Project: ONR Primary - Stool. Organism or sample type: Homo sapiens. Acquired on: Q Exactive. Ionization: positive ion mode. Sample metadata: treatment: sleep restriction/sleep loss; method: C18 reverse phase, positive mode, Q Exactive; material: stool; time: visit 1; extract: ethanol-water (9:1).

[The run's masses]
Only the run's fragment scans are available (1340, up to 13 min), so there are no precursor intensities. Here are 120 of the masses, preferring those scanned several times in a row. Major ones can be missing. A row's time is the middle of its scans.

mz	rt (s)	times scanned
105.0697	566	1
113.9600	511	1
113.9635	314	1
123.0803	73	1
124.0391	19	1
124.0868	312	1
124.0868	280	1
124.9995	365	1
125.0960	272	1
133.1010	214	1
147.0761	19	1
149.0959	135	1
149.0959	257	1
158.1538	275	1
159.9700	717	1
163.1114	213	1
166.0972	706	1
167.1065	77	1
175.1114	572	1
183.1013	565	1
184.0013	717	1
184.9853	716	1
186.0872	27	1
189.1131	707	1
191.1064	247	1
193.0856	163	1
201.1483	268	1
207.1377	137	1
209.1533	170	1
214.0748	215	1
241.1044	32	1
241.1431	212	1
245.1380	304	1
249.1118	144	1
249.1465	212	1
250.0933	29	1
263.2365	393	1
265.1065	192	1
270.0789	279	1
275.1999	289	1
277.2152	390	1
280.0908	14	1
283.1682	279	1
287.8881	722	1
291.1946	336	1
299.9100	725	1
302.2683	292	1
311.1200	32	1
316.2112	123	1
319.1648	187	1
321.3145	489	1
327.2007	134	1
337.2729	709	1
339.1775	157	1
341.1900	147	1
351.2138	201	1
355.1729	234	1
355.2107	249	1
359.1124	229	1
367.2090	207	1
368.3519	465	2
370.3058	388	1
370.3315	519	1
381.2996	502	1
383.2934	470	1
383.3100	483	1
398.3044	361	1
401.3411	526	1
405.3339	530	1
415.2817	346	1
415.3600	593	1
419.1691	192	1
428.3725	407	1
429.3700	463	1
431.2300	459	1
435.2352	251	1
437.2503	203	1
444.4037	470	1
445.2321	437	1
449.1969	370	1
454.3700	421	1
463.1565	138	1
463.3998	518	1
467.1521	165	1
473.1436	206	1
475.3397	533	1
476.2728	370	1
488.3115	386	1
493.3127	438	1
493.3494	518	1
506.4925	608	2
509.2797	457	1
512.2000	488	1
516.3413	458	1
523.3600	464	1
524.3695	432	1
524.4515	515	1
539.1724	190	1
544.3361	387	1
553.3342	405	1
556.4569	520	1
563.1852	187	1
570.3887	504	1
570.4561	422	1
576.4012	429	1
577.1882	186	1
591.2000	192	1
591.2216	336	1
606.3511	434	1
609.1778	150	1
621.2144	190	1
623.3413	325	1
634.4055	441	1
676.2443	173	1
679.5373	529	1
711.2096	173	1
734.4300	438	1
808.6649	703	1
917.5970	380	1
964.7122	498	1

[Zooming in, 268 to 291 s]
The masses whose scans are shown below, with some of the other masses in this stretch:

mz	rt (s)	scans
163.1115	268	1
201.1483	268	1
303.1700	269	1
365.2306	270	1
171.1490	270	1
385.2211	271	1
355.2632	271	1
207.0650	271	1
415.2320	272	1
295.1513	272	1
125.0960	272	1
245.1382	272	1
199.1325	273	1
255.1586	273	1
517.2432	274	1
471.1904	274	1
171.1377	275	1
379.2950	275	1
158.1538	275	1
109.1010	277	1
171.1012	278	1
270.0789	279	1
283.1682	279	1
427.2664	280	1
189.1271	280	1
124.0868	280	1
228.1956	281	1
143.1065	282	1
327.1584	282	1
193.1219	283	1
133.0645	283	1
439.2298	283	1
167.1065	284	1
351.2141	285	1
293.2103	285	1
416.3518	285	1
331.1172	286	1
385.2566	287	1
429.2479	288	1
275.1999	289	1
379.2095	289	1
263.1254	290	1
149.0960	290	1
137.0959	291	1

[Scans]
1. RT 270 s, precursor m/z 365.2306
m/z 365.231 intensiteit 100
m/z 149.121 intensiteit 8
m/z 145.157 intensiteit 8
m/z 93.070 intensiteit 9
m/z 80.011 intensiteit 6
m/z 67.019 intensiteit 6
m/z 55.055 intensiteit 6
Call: Ion formula C21H33O5+; adduct and structure open. This scan alone may not settle the call.

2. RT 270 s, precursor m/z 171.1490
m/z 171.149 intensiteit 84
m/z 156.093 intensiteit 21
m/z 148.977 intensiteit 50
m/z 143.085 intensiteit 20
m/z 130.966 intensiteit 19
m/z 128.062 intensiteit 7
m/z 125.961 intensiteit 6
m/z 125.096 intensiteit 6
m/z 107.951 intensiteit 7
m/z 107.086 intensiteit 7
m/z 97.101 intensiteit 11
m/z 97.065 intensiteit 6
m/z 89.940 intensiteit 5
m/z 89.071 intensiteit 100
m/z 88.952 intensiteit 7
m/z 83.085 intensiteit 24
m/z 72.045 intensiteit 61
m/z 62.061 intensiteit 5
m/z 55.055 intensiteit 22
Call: C9H19N2O+; most likely C9H18N2O as [M+H]+. No structure assigned.
Annotated peaks:
- 171.149: C9H19N2O+ (precursor)
- 125.096: C8H13O+ (loss of CH6N2)
- 107.086: C8H11+
- 97.101: C7H13+ (loss of C2H6N2O)
- 97.065: C6H9O+ (loss of C3H10N2)
- 89.071: C3H9N2O+ (loss of C6H10)
- 83.085: C6H11+ (loss of C3H8N2O)
- 72.045: C3H6NO+ (loss of C6H13N)
- 55.055: C4H7+ (loss of C5H12N2O)
Structure candidates for C9H18N2O [M+H]+, most likely first:
- 3-Cyclohexyl-1,1-dimethylurea, CN(C)C(=O)NC1CCCCC1 27%
- something else 73%

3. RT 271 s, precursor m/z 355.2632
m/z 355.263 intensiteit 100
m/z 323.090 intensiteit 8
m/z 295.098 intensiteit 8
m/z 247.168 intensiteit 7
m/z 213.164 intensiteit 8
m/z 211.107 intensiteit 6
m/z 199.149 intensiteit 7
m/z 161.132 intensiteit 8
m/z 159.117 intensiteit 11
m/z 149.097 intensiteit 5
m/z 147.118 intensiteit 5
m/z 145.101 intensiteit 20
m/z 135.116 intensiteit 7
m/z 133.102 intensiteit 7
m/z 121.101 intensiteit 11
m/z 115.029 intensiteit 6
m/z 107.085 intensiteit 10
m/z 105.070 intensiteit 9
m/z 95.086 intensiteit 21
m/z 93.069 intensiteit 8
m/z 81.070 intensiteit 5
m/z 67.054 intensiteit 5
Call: Ion formula C24H35O2+; adduct and structure open. Class: Steroids and steroid derivatives.
Annotated peaks:
- 355.263: C24H35O2+ (precursor)
- 247.168: C16H23O2+ (loss of C8H12)
- 213.164: C16H21+ (loss of C8H14O2)
- 199.149: C15H19+ (loss of C9H16O2)
- 161.132: C12H17+ (loss of C12H18O2)
- 159.117: C12H15+ (loss of C12H20O2)
- 149.097: C10H13O+
- 147.118: C11H15+
- 145.101: C11H13+
- 135.116: C10H15+
- 133.102: C10H13+
- 121.101: C9H13+
- 107.085: C8H11+
- 105.070: C8H9+
- 95.086: C7H11+
- 93.069: C7H9+
- 81.070: C6H9+
- 67.054: C5H7+
Structure candidates for C24H38O4 [M+H-2H2O]+, most likely first:
- Apocholic acid, CC(CCC(=O)O)C1CCC2=C3CCC4CC(O)CCC4(C)C3CC(O)C21C 29%
- CC(CCC(=O)O)C1CCC2C3C(O)CC4CCC=CC4(C)C3CC(O)C12C 4%
- 3a,7k-chenodeoxy-cholic-acid, CC(CCC(=O)O)C1CCC2C3C(=O)CC4CC(O)CCC4(C)C3CCC12C 4%
- something else 63%

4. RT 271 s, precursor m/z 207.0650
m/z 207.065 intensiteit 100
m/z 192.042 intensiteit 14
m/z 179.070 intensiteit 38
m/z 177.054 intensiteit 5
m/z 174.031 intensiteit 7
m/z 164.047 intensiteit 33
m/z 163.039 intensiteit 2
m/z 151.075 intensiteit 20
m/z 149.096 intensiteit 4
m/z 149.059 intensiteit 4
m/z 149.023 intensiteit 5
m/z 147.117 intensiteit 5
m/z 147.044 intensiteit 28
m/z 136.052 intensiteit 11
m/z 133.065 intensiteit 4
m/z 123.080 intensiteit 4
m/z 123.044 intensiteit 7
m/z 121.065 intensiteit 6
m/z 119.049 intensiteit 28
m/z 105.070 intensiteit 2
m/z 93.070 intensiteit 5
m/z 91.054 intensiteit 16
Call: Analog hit: 3,4-Dimethoxycinnamic acid | COc1ccc(C=CC(=O)O)cc1OC | [M+H-H2O]+ | delta +15.9949 | +O. Ion formula C11H11O4+. The formula is firmer than the structure.
Annotated peaks:
- 207.065: C11H11O4+ (precursor)
- 192.042: C10H8O4+•
- 179.070: C10H11O3+ (loss of CO)
- 177.054: C10H9O3+ (loss of CH2O)
- 164.047: C9H8O3+•
- 163.039: C9H7O3+ (loss of C2H4O)
- 151.075: C9H11O2+ (loss of C2O2)
- 149.059: C9H9O2+ (loss of C2H2O2)
- 149.023: C8H5O3+ (loss of C3H6O)
- 147.044: C9H7O2+ (loss of C2H4O2)
- 136.052: C8H8O2+•
- 133.065: C9H9O+ (loss of C2H2O3)
- 123.044: C7H7O2+ (loss of C4H4O2)
- 121.065: C8H9O+ (loss of C3H2O3)
- 119.049: C8H7O+ (loss of C3H4O3)
- 105.070: C8H9+ (loss of C3H2O4)
- 91.054: C7H7+ (loss of C4H4O4)

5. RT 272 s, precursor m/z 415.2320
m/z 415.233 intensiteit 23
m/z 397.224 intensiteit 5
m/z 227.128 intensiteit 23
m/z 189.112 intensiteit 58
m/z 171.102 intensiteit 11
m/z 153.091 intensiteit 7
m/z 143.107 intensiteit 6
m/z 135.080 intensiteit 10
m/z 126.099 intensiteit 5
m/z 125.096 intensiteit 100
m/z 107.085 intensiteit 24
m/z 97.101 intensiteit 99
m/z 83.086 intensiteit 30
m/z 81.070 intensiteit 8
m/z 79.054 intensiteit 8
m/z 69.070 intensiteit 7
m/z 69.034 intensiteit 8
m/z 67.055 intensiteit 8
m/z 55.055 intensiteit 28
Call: Ion formula C21H35O8+; adduct and structure open.
Annotated peaks:
- 415.233: C21H35O8+ (precursor)
- 227.128: C12H19O4+ (loss of C9H16O4)
- 189.112: C9H17O4+
- 171.102: C9H15O3+
- 153.091: C9H13O2+
- 143.107: C8H15O2+
- 135.080: C9H11O+
- 125.096: C8H13O+
- 107.085: C8H11+
- 97.101: C7H13+
- 83.086: C6H11+
- 81.070: C6H9+
- 79.054: C6H7+
- 69.070: C5H9+
- 69.034: C4H5O+
- 67.055: C5H7+
- 55.055: C4H7+

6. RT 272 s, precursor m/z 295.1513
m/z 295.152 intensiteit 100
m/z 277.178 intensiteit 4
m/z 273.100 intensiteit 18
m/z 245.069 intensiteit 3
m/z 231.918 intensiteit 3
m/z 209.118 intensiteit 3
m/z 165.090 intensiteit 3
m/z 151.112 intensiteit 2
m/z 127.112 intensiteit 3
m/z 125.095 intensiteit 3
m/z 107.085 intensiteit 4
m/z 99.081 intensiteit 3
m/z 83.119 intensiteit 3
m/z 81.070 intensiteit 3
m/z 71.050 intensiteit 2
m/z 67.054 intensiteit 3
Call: Ion formula probably C14H24NaO5+. Another ion of the same compound would help confirm this.

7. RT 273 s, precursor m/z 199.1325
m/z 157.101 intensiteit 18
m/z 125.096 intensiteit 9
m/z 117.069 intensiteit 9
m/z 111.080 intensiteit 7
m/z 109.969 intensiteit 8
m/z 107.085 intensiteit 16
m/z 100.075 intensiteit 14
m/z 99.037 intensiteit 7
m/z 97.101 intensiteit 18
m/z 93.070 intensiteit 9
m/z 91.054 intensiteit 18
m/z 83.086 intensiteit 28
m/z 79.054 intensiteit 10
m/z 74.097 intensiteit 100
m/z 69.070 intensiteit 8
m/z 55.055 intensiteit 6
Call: Ion formula probably C11H19O3+.

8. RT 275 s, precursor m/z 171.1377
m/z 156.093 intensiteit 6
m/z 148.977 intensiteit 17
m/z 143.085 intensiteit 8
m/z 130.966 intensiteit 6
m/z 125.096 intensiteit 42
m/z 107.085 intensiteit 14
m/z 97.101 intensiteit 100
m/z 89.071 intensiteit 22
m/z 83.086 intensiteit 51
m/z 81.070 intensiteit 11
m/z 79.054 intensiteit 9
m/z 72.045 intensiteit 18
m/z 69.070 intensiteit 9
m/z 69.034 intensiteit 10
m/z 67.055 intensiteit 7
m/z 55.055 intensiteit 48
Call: Ion formula C10H19O2+; adduct and structure open.
Annotated peaks:
- 125.096: C8H13O+ (loss of C2H6O)
- 107.085: C8H11+
- 97.101: C7H13+ (loss of C3H6O2)
- 83.086: C6H11+ (loss of C4H8O2)
- 81.070: C6H9+ (loss of C4H10O2)
- 79.054: C6H7+
- 69.070: C5H9+ (loss of C5H10O2)
- 69.034: C4H5O+ (loss of C6H14O)
- 67.055: C5H7+ (loss of C5H12O2)
- 55.055: C4H7+ (loss of C6H12O2)

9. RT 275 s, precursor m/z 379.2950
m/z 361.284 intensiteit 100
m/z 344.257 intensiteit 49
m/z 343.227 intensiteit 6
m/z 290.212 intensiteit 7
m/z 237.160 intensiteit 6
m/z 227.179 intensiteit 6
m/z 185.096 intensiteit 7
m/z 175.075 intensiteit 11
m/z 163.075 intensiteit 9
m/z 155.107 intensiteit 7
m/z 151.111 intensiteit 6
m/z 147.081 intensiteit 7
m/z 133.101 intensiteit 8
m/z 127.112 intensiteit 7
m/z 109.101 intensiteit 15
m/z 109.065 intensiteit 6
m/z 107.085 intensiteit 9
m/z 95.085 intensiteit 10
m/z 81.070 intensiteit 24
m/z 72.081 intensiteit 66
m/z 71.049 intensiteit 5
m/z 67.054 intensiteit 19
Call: C22H39N2O3+; most likely C22H38N2O3 as [M+H]+. No structure assigned.
Annotated peaks:
- 361.284: C22H37N2O2+ (loss of H2O)
- 344.257: C22H34NO2+ (loss of H2O + NH3)
- 290.212: C18H28NO2+ (loss of C4H11NO)
- 237.160: C13H21N2O2+ (loss of C9H18O)
- 185.096: C13H13O+
- 175.075: C11H11O2+
- 163.075: C10H11O2+
- 155.107: C9H15O2+
- 151.111: C10H15O+
- 147.081: C10H11O+
- 133.101: C10H13+
- 127.112: C8H15O+
- 109.101: C8H13+
- 109.065: C7H9O+
- 107.085: C8H11+
- 95.085: C7H11+
- 81.070: C6H9+
- 72.081: C4H10N+
- 71.049: C4H7O+
- 67.054: C5H7+

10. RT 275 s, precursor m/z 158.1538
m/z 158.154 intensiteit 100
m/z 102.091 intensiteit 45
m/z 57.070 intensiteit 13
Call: C9H20NO+; most likely C9H19NO as [M+H]+. No structure assigned.
Annotated peaks:
- 158.154: C9H20NO+ (precursor)
- 102.091: C5H12NO+ (loss of C4H8)
- 57.070: C4H9+ (loss of C5H11NO)

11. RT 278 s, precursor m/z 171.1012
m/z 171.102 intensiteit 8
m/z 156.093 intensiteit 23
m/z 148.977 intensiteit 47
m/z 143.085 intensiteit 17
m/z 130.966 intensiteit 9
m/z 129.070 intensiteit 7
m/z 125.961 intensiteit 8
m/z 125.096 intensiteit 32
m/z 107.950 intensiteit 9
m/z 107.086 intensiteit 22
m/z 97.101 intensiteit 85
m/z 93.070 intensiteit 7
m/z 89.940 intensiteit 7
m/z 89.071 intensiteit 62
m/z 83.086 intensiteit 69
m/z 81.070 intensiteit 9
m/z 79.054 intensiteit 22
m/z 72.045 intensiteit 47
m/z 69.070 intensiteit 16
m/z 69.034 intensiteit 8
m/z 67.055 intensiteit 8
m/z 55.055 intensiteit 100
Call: Ion formula C9H15O3+; adduct and structure open. Class: Lactones.
Annotated peaks:
- 171.102: C9H15O3+ (precursor)
- 125.096: C8H13O+ (loss of CH2O2)
- 107.086: C8H11+ (loss of CH2O2 + H2O)
- 97.101: C7H13+ (loss of C2H2O3)
- 93.070: C7H9+ (loss of C2H6O3)
- 83.086: C6H11+ (loss of C3H4O3)
- 81.070: C6H9+ (loss of C3H6O3)
- 79.054: C6H7+ (loss of C3H8O3)
- 69.070: C5H9+ (loss of C4H6O3)
- 69.034: C4H5O+ (loss of C5H10O2)
- 67.055: C5H7+ (loss of C4H8O3)
- 55.055: C4H7+ (loss of C5H8O3)

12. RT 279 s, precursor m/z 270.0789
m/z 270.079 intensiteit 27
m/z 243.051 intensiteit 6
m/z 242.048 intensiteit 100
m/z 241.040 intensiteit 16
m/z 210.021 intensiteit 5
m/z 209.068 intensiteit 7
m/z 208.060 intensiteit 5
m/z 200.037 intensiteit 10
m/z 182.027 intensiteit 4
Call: Candidate ion formulas, none certain: C12H16NO4S+, score 0.89. Top candidate: [M+H]+ of C12H15NO4S. Under C12H16NO4S+: assigned product ions: 242.048 C10H12NO4S+, 210.021 C9H8NO3S+, 208.060 C10H10NO4+, 200.037 C8H10NO3S+, 182.027 C8H8NO2S+. Neutral losses: C2H4 to 242.048.

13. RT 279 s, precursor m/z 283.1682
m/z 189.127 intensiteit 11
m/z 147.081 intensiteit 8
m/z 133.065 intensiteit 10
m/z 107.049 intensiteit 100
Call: Ion formula C19H23O2+; adduct and structure open.
Annotated peaks:
- 189.127: C13H17O+ (loss of C6H6O)
- 147.081: C10H11O+ (loss of C9H12O)
- 133.065: C9H9O+ (loss of C10H14O)
- 107.049: C7H7O+ (loss of C12H16O)
Structure candidates for C19H24O3 [M+H-H2O]+, most likely first:
- Centrolobol, Oc1ccc(CCCCC(O)CCc2ccc(O)cc2)cc1 10%
- something else 90%

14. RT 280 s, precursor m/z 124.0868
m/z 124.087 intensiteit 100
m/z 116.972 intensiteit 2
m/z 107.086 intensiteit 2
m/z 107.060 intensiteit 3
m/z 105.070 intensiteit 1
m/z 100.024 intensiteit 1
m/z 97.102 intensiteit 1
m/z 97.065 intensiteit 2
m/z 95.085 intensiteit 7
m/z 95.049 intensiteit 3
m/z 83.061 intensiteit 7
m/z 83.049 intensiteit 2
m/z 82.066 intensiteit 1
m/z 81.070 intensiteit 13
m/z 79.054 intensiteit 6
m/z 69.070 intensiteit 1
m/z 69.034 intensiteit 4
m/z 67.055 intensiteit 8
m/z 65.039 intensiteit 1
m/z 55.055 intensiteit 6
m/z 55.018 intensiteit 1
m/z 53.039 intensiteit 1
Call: Ion formula C6H10N3+; adduct and structure open.

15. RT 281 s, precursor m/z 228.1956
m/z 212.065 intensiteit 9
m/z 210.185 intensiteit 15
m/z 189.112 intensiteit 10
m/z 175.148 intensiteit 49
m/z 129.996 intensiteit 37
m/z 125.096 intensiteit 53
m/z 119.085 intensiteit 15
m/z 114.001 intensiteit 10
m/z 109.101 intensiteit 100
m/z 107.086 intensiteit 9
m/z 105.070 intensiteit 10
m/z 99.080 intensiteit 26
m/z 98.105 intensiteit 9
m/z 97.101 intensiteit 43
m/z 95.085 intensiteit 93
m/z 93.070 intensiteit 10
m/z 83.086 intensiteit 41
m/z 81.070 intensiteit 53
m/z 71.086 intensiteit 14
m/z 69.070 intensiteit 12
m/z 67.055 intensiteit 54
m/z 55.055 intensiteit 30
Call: C13H26NO2+; most likely C13H22O2 as [M+NH4]+. No structure assigned.
Annotated peaks:
- 210.185: C13H24NO+ (loss of H2O)
- 175.148: C13H19+ (loss of 2 H2O + NH3)
- 125.096: C8H13O+ (loss of C5H13NO)
- 119.085: C9H11+
- 109.101: C8H13+ (loss of C5H13NO2)
- 107.086: C8H11+
- 105.070: C8H9+
- 99.080: C6H11O+ (loss of C7H15NO)
- 97.101: C7H13+ (loss of C6H13NO2)
- 95.085: C7H11+ (loss of C6H15NO2)
- 93.070: C7H9+
- 83.086: C6H11+ (loss of C7H15NO2)
- 81.070: C6H9+ (loss of C7H17NO2)
- 71.086: C5H11+ (loss of C8H15NO2)
- 69.070: C5H9+ (loss of C8H17NO2)
- 67.055: C5H7+ (loss of C8H19NO2)
- 55.055: C4H7+ (loss of C9H19NO2)

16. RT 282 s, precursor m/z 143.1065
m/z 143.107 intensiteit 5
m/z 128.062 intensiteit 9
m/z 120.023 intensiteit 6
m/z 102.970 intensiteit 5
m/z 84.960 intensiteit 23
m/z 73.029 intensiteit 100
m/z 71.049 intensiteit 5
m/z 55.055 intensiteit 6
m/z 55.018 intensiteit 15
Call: Ion formula C8H15O2+; adduct and structure open.
Annotated peaks:
- 143.107: C8H15O2+ (precursor)
- 73.029: C3H5O2+ (loss of C5H10)
- 71.049: C4H7O+ (loss of C4H8O)
- 55.055: C4H7+ (loss of C4H8O2)
- 55.018: C3H3O+ (loss of C5H12O)

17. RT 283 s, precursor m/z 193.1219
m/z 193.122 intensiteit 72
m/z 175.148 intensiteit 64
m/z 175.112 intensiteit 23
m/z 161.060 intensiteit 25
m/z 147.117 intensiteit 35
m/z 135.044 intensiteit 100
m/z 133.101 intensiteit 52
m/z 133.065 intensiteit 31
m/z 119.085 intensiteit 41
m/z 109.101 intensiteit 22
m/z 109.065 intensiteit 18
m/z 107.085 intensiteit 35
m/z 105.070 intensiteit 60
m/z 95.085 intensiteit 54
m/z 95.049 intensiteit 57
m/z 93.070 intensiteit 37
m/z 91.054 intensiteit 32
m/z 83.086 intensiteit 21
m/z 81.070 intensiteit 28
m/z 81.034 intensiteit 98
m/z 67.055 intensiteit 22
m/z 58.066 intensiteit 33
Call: Ion formula C12H17O2+; adduct and structure open.
Annotated peaks:
- 193.122: C12H17O2+ (precursor)
- 175.112: C12H15O+ (loss of H2O)
- 147.117: C11H15+ (loss of CH2O2)
- 135.044: C8H7O2+ (loss of C4H10)
- 133.101: C10H13+ (loss of C2H4O2)
- 133.065: C9H9O+ (loss of C3H8O)
- 119.085: C9H11+ (loss of C3H6O2)
- 109.101: C8H13+ (loss of C4H4O2)
- 109.065: C7H9O+ (loss of C5H8O)
- 107.085: C8H11+ (loss of C4H6O2)
- 105.070: C8H9+ (loss of C4H8O2)
- 95.085: C7H11+ (loss of C5H6O2)
- 95.049: C6H7O+ (loss of C6H10O)
- 93.070: C7H9+ (loss of C5H8O2)
- 91.054: C7H7+ (loss of C5H10O2)
- 83.086: C6H11+ (loss of C6H6O2)
- 81.070: C6H9+ (loss of C6H8O2)
- 81.034: C5H5O+ (loss of C7H12O)
- 67.055: C5H7+ (loss of C7H10O2)

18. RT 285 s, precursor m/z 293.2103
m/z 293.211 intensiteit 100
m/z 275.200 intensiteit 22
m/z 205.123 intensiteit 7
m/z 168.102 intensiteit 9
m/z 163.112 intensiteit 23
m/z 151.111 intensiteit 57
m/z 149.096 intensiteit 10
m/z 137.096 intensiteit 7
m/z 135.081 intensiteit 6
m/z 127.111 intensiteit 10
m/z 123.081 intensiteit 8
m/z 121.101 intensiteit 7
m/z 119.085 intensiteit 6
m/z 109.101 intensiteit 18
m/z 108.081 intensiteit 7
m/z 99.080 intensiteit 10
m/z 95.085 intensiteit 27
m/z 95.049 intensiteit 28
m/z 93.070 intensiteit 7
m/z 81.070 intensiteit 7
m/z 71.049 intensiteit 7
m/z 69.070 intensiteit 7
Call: Ion formula C18H29O3+; adduct and structure open.
Annotated peaks:
- 293.211: C18H29O3+ (precursor)
- 275.200: C18H27O2+ (loss of H2O)
- 205.123: C13H17O2+ (loss of C5H12O)
- 163.112: C11H15O+ (loss of C7H14O2)
- 151.111: C10H15O+ (loss of C8H14O2)
- 149.096: C10H13O+ (loss of C8H16O2)
- 137.096: C9H13O+ (loss of C9H16O2)
- 135.081: C9H11O+ (loss of C9H18O2)
- 127.111: C8H15O+ (loss of C10H14O2)
- 123.081: C8H11O+ (loss of C10H18O2)
- 121.101: C9H13+ (loss of C9H16O3)
- 119.085: C9H11+ (loss of C9H18O3)
- 109.101: C8H13+ (loss of C10H16O3)
- 99.080: C6H11O+ (loss of C12H18O2)
- 95.085: C7H11+ (loss of C11H18O3)
- 95.049: C6H7O+ (loss of C12H22O2)
- 93.070: C7H9+
- 81.070: C6H9+
- 71.049: C4H7O+
- 69.070: C5H9+

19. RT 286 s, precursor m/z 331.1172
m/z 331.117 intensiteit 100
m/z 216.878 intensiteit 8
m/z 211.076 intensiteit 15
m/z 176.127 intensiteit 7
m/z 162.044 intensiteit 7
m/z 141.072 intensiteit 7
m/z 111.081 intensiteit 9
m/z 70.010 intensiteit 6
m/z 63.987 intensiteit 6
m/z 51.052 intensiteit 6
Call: Ion formula probably C18H19O6+. This scan alone may not settle the call.

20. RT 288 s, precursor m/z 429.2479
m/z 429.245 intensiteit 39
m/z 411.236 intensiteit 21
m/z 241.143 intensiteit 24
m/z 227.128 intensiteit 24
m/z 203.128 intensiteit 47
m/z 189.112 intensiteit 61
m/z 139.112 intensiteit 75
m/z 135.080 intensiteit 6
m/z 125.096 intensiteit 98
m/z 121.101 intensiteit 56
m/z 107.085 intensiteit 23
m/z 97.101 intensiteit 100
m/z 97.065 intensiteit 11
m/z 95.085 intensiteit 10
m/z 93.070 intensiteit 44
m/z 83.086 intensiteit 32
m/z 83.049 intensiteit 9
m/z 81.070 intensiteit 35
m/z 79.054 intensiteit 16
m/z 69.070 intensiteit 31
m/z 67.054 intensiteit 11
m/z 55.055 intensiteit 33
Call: Ion formula C22H37O8+; adduct and structure open.
Annotated peaks:
- 429.245: C22H37O8+ (precursor)
- 411.236: C22H35O7+ (loss of H2O)
- 241.143: C13H21O4+ (loss of C9H16O4)
- 227.128: C12H19O4+
- 203.128: C10H19O4+
- 189.112: C9H17O4+
- 139.112: C9H15O+
- 135.080: C9H11O+
- 125.096: C8H13O+
- 121.101: C9H13+
- 107.085: C8H11+
- 97.101: C7H13+
- 97.065: C6H9O+
- 95.085: C7H11+
- 93.070: C7H9+
- 83.086: C6H11+
- 83.049: C5H7O+
- 81.070: C6H9+
- 79.054: C6H7+
- 69.070: C5H9+
- 67.054: C5H7+
- 55.055: C4H7+

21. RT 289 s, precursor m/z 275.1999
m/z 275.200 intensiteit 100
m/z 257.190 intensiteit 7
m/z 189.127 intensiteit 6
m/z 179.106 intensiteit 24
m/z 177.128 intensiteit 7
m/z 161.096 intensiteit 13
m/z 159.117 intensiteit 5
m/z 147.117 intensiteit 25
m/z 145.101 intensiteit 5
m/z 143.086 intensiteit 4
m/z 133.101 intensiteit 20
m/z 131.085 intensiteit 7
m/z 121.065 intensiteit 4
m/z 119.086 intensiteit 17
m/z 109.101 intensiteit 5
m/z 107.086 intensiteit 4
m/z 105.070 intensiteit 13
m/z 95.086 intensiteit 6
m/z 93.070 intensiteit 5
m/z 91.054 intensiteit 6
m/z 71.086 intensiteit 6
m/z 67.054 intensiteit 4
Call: Ion formula C18H27O2+; adduct and structure open. Class: Fatty Acyls.
Annotated peaks:
- 275.200: C18H27O2+ (precursor)
- 257.190: C18H25O+ (loss of H2O)
- 189.127: C13H17O+ (loss of C5H10O)
- 179.106: C11H15O2+ (loss of C7H12)
- 177.128: C12H17O+ (loss of C6H10O)
- 161.096: C11H13O+ (loss of C7H14O)
- 159.117: C12H15+ (loss of C6H12O2)
- 147.117: C11H15+ (loss of C7H12O2)
- 145.101: C11H13+ (loss of C7H14O2)
- 143.086: C11H11+ (loss of C7H16O2)
- 133.101: C10H13+ (loss of C8H14O2)
- 131.085: C10H11+ (loss of C8H16O2)
- 121.065: C8H9O+ (loss of C10H18O)
- 119.086: C9H11+ (loss of C9H16O2)
- 109.101: C8H13+ (loss of C10H14O2)
- 107.086: C8H11+ (loss of C10H16O2)
- 105.070: C8H9+ (loss of C10H18O2)
- 95.086: C7H11+ (loss of C11H16O2)
- 93.070: C7H9+ (loss of C11H18O2)
- 91.054: C7H7+ (loss of C11H20O2)
- 71.086: C5H11+
- 67.054: C5H7+

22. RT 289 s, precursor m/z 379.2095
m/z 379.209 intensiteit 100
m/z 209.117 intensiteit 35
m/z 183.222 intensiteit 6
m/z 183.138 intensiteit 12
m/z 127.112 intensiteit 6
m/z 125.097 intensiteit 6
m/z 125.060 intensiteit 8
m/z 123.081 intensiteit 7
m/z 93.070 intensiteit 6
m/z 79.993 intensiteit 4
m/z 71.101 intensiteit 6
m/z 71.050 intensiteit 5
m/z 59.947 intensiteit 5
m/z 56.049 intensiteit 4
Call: Fragments with one fitting formula: 127.112 C8H15O+, 125.097 C8H13O+, 125.060 C7H9O2+, 123.081 C8H11O+, 93.070 C7H9+, 71.050 C4H7O+.

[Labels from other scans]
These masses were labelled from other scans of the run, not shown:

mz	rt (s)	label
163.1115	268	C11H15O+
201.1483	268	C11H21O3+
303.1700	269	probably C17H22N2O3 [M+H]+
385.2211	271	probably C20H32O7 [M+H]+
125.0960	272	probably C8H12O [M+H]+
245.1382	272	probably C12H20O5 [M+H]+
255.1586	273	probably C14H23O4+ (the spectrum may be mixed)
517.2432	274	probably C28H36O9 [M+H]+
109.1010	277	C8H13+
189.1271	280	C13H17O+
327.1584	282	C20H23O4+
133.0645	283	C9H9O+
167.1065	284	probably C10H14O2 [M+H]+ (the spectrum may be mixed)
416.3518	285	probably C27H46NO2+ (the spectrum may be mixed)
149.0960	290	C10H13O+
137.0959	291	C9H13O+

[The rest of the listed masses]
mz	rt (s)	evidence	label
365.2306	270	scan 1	probably C21H33O5+
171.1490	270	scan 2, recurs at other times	probably C9H18N2O [M+H]+ (perhaps background, or a peak's tail)
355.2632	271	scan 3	C24H35O2+
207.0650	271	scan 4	C11H11O4+
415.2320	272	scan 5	C21H35O8+
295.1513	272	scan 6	tentatively C14H24NaO5+
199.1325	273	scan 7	tentatively C11H19O3+
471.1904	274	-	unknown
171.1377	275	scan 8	C10H19O2+
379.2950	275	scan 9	probably C22H38N2O3 [M+H]+
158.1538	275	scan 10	probably C9H19NO [M+H]+
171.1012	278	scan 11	C9H15O3+
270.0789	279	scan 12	unknown
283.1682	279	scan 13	C19H23O2+
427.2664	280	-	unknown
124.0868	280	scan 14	probably C6H10N3+
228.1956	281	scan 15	probably C13H22O2 [M+NH4]+
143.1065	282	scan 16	C8H15O2+
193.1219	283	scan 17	C12H17O2+
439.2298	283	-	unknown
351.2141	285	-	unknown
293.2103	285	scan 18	C18H29O3+
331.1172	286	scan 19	tentatively C18H19O6+
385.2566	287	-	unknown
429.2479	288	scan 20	C22H37O8+
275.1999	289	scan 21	C18H27O2+
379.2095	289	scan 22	unknown
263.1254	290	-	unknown